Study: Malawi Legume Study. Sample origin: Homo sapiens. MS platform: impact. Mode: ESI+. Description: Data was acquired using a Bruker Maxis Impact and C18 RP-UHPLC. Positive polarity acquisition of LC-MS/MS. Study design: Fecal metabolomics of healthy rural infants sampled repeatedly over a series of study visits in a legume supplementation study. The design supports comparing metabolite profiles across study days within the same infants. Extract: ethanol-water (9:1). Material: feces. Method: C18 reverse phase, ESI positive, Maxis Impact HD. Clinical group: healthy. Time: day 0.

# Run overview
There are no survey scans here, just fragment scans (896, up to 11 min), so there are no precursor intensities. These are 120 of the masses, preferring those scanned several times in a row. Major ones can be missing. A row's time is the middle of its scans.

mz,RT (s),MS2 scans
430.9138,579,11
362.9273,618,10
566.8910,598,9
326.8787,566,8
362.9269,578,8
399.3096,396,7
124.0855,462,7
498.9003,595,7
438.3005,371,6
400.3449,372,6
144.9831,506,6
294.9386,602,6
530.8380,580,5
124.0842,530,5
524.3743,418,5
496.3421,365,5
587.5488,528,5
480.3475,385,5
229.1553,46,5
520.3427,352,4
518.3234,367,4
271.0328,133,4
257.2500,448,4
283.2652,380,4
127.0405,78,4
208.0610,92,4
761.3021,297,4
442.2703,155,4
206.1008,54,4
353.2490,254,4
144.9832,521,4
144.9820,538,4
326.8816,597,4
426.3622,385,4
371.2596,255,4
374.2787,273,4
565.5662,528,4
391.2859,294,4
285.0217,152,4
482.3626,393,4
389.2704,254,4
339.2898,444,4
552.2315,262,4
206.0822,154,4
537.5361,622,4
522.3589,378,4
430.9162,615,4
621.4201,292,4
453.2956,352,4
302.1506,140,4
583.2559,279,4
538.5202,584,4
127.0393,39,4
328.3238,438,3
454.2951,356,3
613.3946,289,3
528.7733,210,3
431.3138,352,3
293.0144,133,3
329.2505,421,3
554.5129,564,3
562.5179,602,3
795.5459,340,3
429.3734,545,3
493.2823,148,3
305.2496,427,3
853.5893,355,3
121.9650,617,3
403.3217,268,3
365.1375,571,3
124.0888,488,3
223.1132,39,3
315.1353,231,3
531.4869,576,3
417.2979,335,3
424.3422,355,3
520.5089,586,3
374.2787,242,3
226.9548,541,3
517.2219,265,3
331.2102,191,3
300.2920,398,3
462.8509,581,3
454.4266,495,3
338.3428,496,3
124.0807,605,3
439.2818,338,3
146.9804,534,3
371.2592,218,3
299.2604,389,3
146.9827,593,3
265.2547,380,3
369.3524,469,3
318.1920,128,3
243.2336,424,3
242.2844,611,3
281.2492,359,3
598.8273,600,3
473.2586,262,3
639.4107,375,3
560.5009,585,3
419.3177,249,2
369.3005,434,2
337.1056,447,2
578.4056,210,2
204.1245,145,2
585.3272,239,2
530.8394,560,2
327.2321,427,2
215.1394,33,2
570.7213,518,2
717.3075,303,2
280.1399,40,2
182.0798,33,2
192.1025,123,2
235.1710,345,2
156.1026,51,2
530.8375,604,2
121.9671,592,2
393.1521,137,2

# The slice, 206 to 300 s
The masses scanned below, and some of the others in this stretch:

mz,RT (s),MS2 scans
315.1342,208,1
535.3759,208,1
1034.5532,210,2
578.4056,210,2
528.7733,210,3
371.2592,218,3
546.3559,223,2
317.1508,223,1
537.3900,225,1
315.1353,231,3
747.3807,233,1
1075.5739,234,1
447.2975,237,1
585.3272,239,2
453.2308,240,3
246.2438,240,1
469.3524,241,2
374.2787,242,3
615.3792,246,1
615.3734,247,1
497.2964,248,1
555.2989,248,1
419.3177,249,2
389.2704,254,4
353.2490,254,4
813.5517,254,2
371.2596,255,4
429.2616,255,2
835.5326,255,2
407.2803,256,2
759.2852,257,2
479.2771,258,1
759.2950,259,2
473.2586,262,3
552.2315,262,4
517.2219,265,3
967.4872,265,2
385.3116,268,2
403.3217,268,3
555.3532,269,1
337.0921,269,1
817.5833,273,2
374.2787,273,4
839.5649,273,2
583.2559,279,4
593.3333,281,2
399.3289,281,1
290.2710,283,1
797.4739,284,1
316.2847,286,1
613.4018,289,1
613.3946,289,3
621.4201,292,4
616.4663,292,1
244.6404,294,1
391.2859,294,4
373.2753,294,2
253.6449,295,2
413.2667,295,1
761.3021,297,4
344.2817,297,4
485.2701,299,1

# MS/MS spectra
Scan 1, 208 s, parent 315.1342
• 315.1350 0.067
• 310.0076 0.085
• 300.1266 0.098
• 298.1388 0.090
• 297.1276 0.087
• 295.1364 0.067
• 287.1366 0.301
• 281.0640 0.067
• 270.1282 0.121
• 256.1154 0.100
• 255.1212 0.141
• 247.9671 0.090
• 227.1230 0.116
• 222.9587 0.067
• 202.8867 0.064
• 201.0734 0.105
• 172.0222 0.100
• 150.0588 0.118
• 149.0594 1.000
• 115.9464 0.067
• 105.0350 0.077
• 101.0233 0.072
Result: Ion C17H19N2O4+, likely [M+H]+ of C17H18N2O4; structure open.

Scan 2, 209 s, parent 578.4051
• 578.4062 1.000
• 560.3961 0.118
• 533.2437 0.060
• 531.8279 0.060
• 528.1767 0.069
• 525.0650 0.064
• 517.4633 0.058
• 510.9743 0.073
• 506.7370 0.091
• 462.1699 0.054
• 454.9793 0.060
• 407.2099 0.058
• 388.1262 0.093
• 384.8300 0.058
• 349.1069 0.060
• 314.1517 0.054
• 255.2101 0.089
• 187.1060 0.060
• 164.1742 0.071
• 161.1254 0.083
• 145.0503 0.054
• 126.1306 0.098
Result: Losses from the precursor: H2O to 560.3961. Best ion formula, uncertain: C33H56NO7+.

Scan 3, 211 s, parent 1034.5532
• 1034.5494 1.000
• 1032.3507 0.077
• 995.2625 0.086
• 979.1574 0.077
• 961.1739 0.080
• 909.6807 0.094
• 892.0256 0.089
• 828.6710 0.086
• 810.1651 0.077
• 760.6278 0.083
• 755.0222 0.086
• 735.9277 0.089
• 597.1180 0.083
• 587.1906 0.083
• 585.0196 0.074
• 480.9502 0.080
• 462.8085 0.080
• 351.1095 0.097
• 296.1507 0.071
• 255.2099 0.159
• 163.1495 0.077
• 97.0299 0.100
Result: Likely Tomatine, CC1CCC2(NC1)OC1CC3C4CCC5CC(OC6OC(CO)C(OC7OC(CO)C(O)C(OC8OCC(O)C(O)C8O)C7OC7OC(CO)C(O)C(O)C7O)C(O)C6O)CCC5(C)C4CCC3(C)C1C2C or a close isomer (C50H83NO21, [M+H]+).

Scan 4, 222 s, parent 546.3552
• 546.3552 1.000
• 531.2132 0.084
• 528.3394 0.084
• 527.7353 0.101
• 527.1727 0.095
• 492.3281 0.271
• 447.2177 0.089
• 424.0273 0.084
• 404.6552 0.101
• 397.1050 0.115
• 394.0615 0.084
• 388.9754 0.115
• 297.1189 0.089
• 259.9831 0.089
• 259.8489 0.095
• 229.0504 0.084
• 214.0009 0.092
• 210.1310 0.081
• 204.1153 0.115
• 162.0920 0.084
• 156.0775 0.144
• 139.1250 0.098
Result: Composition C30H48N3O6+; not identified further. This scan alone may not settle the call.

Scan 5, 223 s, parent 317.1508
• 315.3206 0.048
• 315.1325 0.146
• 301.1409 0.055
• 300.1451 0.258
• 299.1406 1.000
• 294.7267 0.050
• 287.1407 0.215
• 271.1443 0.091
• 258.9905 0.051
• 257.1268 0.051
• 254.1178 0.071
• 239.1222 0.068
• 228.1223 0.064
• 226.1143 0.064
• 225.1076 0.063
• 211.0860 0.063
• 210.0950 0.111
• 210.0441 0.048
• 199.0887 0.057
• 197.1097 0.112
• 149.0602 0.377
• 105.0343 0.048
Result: Losses from the precursor: H2O to 299.1406, CH2O to 287.1407. Ion C17H21N2O4+, likely [M+H]+ of C17H20N2O4; structure open. Confidence 0.76.

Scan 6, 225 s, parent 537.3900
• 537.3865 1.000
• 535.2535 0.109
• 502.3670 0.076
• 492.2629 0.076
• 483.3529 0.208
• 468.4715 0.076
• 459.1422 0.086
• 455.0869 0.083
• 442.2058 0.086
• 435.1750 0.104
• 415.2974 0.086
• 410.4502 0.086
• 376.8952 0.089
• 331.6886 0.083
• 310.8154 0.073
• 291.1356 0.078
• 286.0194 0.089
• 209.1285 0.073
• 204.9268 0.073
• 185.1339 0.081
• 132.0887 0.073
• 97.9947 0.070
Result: Composition C30H53N2O6+; not identified further. This scan alone may not settle the call.

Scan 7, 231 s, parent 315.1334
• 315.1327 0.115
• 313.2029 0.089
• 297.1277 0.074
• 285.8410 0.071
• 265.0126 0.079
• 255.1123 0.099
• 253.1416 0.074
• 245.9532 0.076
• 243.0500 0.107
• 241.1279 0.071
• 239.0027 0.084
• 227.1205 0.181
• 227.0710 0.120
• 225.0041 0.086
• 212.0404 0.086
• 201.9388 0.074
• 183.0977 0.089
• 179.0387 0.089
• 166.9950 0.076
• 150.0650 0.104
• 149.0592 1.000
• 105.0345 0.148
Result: Ion C17H19N2O4+, likely [M+H]+ of C17H18N2O4; structure open. Confidence 0.76.

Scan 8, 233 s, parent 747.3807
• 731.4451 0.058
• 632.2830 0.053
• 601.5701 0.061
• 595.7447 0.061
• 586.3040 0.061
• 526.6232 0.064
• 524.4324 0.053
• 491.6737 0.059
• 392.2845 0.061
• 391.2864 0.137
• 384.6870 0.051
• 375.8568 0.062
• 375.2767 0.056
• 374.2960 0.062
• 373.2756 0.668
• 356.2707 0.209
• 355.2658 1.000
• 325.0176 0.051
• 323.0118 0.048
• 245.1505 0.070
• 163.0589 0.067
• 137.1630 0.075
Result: Best ion formula, uncertain: C36H59O16+. Confidence 0.68.

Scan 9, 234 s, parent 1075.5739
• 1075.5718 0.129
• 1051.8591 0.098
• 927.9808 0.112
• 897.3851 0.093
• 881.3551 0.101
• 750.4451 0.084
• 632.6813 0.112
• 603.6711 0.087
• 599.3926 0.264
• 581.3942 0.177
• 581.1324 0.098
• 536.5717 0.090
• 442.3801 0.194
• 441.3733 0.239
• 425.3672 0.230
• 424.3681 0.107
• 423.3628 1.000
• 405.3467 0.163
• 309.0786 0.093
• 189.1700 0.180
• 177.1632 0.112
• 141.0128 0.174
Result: Likely CC1OC(OC2CC(C)(C)CC3C4=CCC5C6(C)CCC(OC7OC(C(=O)O)C(O)C(O)C7OC7OC(CO)C(O)C(O)C7OC7OCC(O)C(O)C7O)C(C)(CO)C6CCC5(C)C4(C)CCC23C)C(O)C(O)C1O or a close isomer (C53H86O22, [M+H]+). Confidence 0.74.
Ranked candidates for C53H86O22 [M+H]+:
- CC1OC(OC2CC(C)(C)CC3C4=CCC5C6(C)CCC(OC7OC(C(=O)O)C(O)C(O)C7OC7OC(CO)C(O)C(O)C7OC7OCC(O)C(O)C7O)C(C)(CO)C6CCC5(C)C4(C)CCC23C)C(O)C(O)C1O, p=0.14
- CC1OC(OC2C(OC3C(OC4CCC5(C)C(CCC6(C)C5CC=C5C7CC(C)(C)CC(O)C7(C)CCC56C)C4(C)CO)OC(C(=O)O)C(O)C3O)OC(CO)C(O)C2OC2OCC(O)C(O)C2O)C(O)C(O)C1O, p=0.04
- something else, p=0.82

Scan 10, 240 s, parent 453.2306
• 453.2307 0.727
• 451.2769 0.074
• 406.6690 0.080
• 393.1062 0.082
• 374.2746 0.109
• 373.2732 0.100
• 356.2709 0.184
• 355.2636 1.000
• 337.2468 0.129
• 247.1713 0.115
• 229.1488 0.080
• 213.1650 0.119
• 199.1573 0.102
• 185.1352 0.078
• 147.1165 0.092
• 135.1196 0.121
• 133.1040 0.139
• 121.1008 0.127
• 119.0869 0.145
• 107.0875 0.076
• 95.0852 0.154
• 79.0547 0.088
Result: Best ion formula, uncertain: C24H37O6S+. Confidence 0.57.

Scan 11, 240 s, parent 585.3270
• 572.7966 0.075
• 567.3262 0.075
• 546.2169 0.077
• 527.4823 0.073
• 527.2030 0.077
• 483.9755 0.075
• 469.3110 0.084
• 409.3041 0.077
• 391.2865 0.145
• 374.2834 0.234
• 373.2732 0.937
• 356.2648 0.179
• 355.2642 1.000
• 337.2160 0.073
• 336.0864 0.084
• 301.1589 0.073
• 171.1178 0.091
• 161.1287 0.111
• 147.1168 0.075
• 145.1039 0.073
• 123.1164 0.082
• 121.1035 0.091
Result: Likely Cholic acid glucuronide, CC(CCC(=O)O)C1CCC2C3C(O)CC4CC(OC5OC(C(=O)O)C(O)C(O)C5O)CCC4(C)C3CC(O)C12C or a close isomer (C30H48O11, [M+H]+). Confidence 0.74.

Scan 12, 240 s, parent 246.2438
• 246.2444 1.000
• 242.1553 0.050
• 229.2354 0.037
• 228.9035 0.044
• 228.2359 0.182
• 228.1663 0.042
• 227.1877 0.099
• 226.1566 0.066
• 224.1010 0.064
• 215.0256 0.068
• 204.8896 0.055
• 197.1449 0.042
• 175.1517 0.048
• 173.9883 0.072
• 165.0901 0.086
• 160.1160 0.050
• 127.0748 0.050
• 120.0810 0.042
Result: Best ion formula, uncertain: C14H32NO2+. This scan alone may not settle the call.

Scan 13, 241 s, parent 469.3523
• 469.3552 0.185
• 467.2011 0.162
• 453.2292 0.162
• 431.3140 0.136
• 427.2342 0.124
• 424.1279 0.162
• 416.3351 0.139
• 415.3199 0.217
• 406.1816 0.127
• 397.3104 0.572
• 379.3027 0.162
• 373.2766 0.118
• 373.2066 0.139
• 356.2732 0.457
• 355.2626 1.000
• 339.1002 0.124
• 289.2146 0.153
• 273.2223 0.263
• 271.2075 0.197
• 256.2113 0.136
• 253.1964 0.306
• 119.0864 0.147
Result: Losses from the precursor: 3 H2O to 415.3199. Best ion formula, uncertain: C27H49O6+. Confidence 0.78.
Ranked candidates for C27H48O6 [M+H]+:
- CC(CO)CCCC(C)C1C(O)C(O)C2C3C(O)C(O)C4CC(O)CCC4(C)C3CCC12C, p=0.22
- CC(CO)CCCC(C)C1C(O)C(O)C2C3CC(O)C4(O)CC(O)CCC4(C)C3CCC12C, p=0.16
- 5alpha-cholestane-3beta,4beta,6beta,8,15beta,24-hexaol, CC(C)C(O)CCC(C)C1CC(O)C2C1(C)CCC1C3(C)CCC(O)C(O)C3C(O)CC12O, p=0.04
- 5alpha-cholestane-3beta,6beta,12alpha,16beta,23,24-hexol, CC(C)C(O)C(O)CC(C)C1C(O)CC2C3CC(O)C4CC(O)CCC4(C)C3CC(O)C21C, p=0.04
- something else, p=0.54

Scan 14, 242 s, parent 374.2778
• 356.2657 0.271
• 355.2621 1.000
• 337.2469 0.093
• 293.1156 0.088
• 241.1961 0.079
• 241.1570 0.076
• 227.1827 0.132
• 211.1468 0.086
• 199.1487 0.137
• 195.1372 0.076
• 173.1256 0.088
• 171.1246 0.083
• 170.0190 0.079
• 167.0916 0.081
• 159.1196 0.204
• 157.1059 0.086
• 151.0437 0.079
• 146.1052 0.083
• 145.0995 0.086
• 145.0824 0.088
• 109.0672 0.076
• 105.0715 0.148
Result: Candidate ion formulas, none certain: C22H36N3O2+ 0.15. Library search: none.

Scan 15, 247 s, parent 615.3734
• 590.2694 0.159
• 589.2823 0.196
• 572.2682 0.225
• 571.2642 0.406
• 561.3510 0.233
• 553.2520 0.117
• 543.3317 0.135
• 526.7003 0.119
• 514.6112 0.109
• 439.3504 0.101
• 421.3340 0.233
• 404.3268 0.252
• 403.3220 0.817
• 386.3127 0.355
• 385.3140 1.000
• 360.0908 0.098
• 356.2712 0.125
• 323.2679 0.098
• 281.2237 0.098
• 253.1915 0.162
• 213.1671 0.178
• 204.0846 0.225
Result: Best ion formula, uncertain: C32H55O11+.

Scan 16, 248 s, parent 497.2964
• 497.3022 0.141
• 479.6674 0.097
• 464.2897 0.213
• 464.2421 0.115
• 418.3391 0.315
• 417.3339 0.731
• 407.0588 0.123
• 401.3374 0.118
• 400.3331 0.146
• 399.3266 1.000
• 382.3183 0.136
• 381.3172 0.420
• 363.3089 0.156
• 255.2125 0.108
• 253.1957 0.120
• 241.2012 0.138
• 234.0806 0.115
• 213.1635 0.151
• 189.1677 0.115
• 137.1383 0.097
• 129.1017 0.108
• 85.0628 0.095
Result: No formula scored well. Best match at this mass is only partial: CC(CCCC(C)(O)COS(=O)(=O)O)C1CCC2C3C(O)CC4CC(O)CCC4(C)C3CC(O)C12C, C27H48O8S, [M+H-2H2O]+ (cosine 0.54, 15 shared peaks).

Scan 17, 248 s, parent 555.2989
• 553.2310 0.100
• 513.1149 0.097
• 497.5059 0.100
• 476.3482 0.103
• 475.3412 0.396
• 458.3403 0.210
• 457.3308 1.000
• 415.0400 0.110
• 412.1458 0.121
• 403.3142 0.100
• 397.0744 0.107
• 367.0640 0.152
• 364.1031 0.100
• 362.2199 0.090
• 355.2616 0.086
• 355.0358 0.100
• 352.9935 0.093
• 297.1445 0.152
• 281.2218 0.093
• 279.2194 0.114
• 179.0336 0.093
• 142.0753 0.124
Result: Losses from the precursor: SO3 to 475.3412. Ion C27H48NaO8S+, likely [M+Na]+ of C27H48O8S; structure open. Confidence 0.73. Class: Steroids and steroid derivatives. This scan alone may not settle the call.

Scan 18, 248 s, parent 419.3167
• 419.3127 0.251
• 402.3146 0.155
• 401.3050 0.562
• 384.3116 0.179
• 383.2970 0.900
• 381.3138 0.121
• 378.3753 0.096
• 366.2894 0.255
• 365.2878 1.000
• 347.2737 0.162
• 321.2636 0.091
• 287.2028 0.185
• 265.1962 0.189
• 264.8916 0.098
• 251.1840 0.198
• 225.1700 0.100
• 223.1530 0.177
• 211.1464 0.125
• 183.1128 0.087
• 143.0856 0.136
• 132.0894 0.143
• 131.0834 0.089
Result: Losses from the precursor: H2O to 401.3050, 2 H2O to 383.2970. Composition C26H43O4+; not identified further.

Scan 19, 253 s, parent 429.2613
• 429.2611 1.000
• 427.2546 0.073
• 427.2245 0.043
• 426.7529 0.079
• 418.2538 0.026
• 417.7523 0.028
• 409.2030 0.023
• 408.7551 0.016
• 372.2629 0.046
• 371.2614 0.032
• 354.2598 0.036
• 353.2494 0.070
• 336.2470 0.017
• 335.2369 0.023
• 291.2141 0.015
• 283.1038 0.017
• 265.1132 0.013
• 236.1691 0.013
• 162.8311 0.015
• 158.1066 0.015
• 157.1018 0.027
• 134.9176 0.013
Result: Best ion formula, uncertain: C24H38NaO5+.

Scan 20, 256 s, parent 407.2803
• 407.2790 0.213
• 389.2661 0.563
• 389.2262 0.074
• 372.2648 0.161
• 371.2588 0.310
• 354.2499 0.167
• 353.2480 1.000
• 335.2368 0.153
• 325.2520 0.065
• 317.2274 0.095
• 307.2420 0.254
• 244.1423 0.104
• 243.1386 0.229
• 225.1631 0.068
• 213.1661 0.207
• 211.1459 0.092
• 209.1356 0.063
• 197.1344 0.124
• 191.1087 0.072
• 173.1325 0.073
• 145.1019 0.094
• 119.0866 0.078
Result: Level 3: C24H38O5 | [M+H]+ | 3-alpha-7-beta-12-keto or isomer | CC12C(=O)CC3C(C(O)CC4CC(O)CCC43C)C1CCC2C(C)CCC(=O)O

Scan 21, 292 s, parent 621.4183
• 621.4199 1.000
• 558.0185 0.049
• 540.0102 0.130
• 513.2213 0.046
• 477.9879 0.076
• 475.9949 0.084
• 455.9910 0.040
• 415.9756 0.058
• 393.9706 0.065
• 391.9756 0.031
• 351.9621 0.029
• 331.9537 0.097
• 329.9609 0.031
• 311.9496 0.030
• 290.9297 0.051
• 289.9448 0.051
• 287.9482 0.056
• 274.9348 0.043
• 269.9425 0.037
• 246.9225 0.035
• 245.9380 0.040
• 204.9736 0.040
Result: Composition C30H62NaO11+; not identified further. Another ion of the same compound would help confirm this.

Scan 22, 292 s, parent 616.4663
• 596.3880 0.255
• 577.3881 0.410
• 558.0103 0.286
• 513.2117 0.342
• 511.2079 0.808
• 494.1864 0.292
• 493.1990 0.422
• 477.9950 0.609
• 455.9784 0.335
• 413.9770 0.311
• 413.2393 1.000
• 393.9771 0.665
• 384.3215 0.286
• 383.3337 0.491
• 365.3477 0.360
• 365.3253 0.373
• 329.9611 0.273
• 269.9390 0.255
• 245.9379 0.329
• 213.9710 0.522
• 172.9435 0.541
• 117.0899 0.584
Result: Best ion formula, uncertain: C30H66NO11+. This scan alone may not settle the call. Some main peaks are unassigned, so the spectrum may be mixed.

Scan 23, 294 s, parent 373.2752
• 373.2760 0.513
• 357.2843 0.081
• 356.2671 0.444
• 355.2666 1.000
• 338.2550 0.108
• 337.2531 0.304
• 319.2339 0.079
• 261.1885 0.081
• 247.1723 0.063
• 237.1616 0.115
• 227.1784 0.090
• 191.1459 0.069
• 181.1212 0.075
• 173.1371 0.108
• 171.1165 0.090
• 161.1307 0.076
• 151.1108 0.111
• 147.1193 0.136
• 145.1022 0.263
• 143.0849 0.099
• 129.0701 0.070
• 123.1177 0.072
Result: Losses from the precursor: H2O to 355.2666, 2 H2O to 337.2531. Composition C24H37O3+; not identified further.

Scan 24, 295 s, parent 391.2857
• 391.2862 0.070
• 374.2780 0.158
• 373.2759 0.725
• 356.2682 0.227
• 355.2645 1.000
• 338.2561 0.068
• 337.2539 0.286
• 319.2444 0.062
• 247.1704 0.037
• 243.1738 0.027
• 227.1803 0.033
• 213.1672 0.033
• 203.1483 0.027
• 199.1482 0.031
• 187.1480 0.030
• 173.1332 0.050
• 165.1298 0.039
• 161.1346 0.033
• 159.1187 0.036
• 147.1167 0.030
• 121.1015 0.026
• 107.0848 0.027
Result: Losses from the precursor: H2O to 373.2759, 2 H2O to 355.2645, 3 H2O to 337.2539. Likely cholic acid, CC(CCC(=O)O)C1CCC2C3C(O)CC4CC(O)CCC4(C)C3CC(O)C12C or a close isomer (C24H40O5, [M+H-H2O]+). Confidence 0.75. Class: Steroids and steroid derivatives.
Ranked candidates:
- cholic acid, CC(CCC(=O)O)C1CCC2C3C(O)CC4CC(O)CCC4(C)C3CC(O)C12C as [M+H-H2O]+, p=0.36
- CC(CCC(=O)O)C1CCC2C3CCC4CC(O)CCC4(C)C34OC4CC12C as [M+H]+, p=0.04
- 3beta-Hydroxy-11-oxo-5beta-cholan-24-oic Acid, CC(CCC(=O)O)C1CCC2C3CCC4CC(O)CCC4(C)C3C(=O)CC12C as [M+H]+, p=0.04
- CC(CCC(=O)O)C1CCC2C3C(O)CC4CC(O)CCC4(C)C3C(O)CC12C as [M+H-H2O]+, p=0.04
- 3alpha,12alpha,15alpha-Trihydroxy-5beta-cholan-24-oic Acid, CC(CCC(=O)O)C1CC(O)C2C3CCC4CC(O)CCC4(C)C3CC(O)C12C as [M+H-H2O]+, p=0.04
- something else, p=0.48

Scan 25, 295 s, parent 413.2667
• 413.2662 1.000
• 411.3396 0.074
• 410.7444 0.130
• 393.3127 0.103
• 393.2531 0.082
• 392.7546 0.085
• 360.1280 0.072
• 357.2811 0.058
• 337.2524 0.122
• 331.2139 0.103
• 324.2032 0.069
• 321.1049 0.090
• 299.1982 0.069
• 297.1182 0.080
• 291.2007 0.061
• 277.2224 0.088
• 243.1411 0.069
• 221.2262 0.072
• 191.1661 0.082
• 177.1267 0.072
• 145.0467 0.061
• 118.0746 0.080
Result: Best ion formula, uncertain: C24H38NaO4+. This scan alone may not settle the call.

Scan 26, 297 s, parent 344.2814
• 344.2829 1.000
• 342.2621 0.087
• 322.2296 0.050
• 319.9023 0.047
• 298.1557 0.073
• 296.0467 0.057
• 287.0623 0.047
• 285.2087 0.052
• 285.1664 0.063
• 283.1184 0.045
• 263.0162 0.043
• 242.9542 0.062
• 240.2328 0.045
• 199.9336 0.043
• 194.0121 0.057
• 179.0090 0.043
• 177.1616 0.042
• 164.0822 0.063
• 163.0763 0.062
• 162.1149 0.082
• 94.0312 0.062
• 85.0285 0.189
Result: Losses from the precursor: C3H9N to 285.2087. Fragments with one fitting formula: 85.0285 C4H5O2+. No formula scored well. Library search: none.

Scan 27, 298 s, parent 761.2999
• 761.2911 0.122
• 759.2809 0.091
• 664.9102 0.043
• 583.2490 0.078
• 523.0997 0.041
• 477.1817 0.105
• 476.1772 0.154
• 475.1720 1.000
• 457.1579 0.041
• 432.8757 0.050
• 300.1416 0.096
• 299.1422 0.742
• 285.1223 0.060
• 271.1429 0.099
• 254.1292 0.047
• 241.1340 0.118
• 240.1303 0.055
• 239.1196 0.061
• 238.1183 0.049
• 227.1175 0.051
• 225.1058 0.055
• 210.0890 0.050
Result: Ion C39H45N4O12+, likely [M+H]+ of C39H44N4O12; structure open. Confidence 0.83.
Ranked candidates for C39H44N4O12 [M+H]+:
- Bilirubin glucuronide, C=CC1=C(C)C(=Cc2[nH]c(Cc3[nH]c(C=C4NC(=O)C(C)=C4C=C)c(C)c3CCC(=O)O)c(CCC(=O)OC3OC(C(=O)O)C(O)C(O)C3O)c2C)NC1=O, p=0.22
- mono(glucosyluronic acid)bilirubin, C=CC1=C(C)C(=Cc2[nH]c(Cc3[nH]c(C=C4NC(=O)C(C)=C4C=C)c(C)c3CCC(=O)OC3OC(C(=O)O)C(O)C(O)C3O)c(CCC(=O)O)c2C)NC1=O, p=0.13
- C=CC1=C(C)C(=Cc2[nH]c(Cc3[nH]c(C=C4NC(=O)C(C)=C4C=C)c(C)c3CCC(=O)O)c(CCC(=O)OC3C(O)OC(C(=O)O)C(O)C3O)c2C)NC1=O, p=0.12
- C=CC1=C(C)C(=Cc2[nH]c(Cc3[nH]c(C=C4NC(=O)C(C)=C4C=C)c(C)c3CCC(=O)OC3C(O)C(O)OC(C(=O)O)C3O)c(CCC(=O)O)c2C)NC1=O, p=0.04
- C=CC1=C(C)C(=Cc2[nH]c(Cc3[nH]c(C=C4NC(=O)C(C)=C4C=C)c(C)c3CCC(=O)O)c(CCC(=O)OC3C(O)C(O)OC(C(=O)O)C3O)c2C)NC1=O, p=0.03
- something else, p=0.46

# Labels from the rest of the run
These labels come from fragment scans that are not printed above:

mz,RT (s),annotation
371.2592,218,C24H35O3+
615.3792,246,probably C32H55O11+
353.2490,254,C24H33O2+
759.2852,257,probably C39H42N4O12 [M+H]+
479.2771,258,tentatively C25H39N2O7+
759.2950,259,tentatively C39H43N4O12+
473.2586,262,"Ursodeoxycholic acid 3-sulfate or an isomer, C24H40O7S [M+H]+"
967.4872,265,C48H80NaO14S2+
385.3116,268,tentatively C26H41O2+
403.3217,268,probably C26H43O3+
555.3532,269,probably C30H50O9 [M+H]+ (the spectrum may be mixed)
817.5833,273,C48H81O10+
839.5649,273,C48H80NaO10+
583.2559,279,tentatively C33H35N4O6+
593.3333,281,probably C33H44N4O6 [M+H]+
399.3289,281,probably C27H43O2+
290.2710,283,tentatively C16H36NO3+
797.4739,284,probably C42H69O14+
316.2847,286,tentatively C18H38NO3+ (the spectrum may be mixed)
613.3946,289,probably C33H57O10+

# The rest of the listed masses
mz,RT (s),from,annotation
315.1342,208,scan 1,probably C17H18N2O4 [M+H]+
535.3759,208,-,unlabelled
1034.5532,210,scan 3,"likely Tomatine or an isomer, C50H83NO21 [M+H]+"
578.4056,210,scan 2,tentatively C33H56NO7+
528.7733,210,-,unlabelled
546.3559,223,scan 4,probably C30H48N3O6+
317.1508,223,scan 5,probably C17H20N2O4 [M+H]+
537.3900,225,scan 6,probably C30H53N2O6+
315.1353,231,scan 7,probably C17H18N2O4 [M+H]+
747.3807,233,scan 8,tentatively C36H59O16+
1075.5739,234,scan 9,"likely CC1OC(OC2CC(C)(C)CC3C4=CCC5C6(C)CCC(OC7OC(C(=O)O)C(O)C(O)C7OC7OC(CO)C(O)C(O)C7OC7OCC(O)C(O)C7O)C(C)(CO)C6CCC5(C)C4(C)CCC23C)C(O)C(O)C1O or an isomer, C53H86O22 [M+H]+"
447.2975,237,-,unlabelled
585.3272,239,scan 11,"likely Cholic acid glucuronide or an isomer, C30H48O11 [M+H]+"
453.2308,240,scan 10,tentatively C24H37O6S+
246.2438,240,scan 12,tentatively C14H32NO2+
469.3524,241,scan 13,tentatively C27H49O6+
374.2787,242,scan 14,unlabelled
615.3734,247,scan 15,tentatively C32H55O11+
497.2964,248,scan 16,unlabelled
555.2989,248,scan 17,probably C27H48O8S [M+Na]+
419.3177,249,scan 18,probably C26H43O4+
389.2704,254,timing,probably [M+H-H2O]+ of the molecule that gives 407.2803 (tentatively 3-alpha-7-beta-12-keto or an isomer)
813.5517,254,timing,probably [2M+H]+ of the molecule that gives 407.2803 (tentatively 3-alpha-7-beta-12-keto or an isomer)
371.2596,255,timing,probably [M+H-2H2O]+ of the molecule that gives 407.2803 (tentatively 3-alpha-7-beta-12-keto or an isomer)
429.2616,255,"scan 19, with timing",probably [M+Na]+ of the molecule that gives 407.2803 (tentatively 3-alpha-7-beta-12-keto or an isomer)
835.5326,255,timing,probably [2M+Na]+ of the molecule that gives 407.2803 (tentatively 3-alpha-7-beta-12-keto or an isomer)
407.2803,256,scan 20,"tentatively 3-alpha-7-beta-12-keto or an isomer, C24H38O5 [M+H]+"
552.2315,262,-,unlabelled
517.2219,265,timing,probably [M+2Na-H]+ of the molecule that gives 473.2586 (Ursodeoxycholic acid 3-sulfate or an isomer)
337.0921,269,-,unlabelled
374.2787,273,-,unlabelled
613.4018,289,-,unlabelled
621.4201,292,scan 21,probably C30H62NaO11+
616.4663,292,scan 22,tentatively C30H66NO11+ (the spectrum may be mixed)
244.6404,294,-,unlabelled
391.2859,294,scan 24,"likely cholic acid or an isomer, C24H40O5 [M+H-H2O]+"
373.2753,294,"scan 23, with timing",probably [M+H-2H2O]+ of the molecule that gives 391.2859 (likely cholic acid or an isomer)
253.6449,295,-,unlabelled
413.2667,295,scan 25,tentatively C24H38NaO4+
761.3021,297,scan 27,probably C39H44N4O12 [M+H]+
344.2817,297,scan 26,unlabelled
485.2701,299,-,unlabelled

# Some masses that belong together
- At 256 s, 6 masses probably come from one molecule, tentatively 3-alpha-7-beta-12-keto or an isomer (C24H38O5): 407.2803 [M+H]+, 429.2616 [M+Na]+, 389.2704 [M+H-H2O]+, 371.2596 [M+H-2H2O]+, 813.5517 [2M+H]+ and 835.5326 [2M+Na]+.
- At 262 s, 2 masses probably come from one molecule, Ursodeoxycholic acid 3-sulfate or an isomer (C24H40O7S): 473.2586 [M+H]+ and 517.2219 [M+2Na-H]+.
- At 294 s, 2 masses probably come from one molecule, likely cholic acid or an isomer (C24H40O5): 391.2859 [M+H-H2O]+ and 373.2753 [M+H-2H2O]+.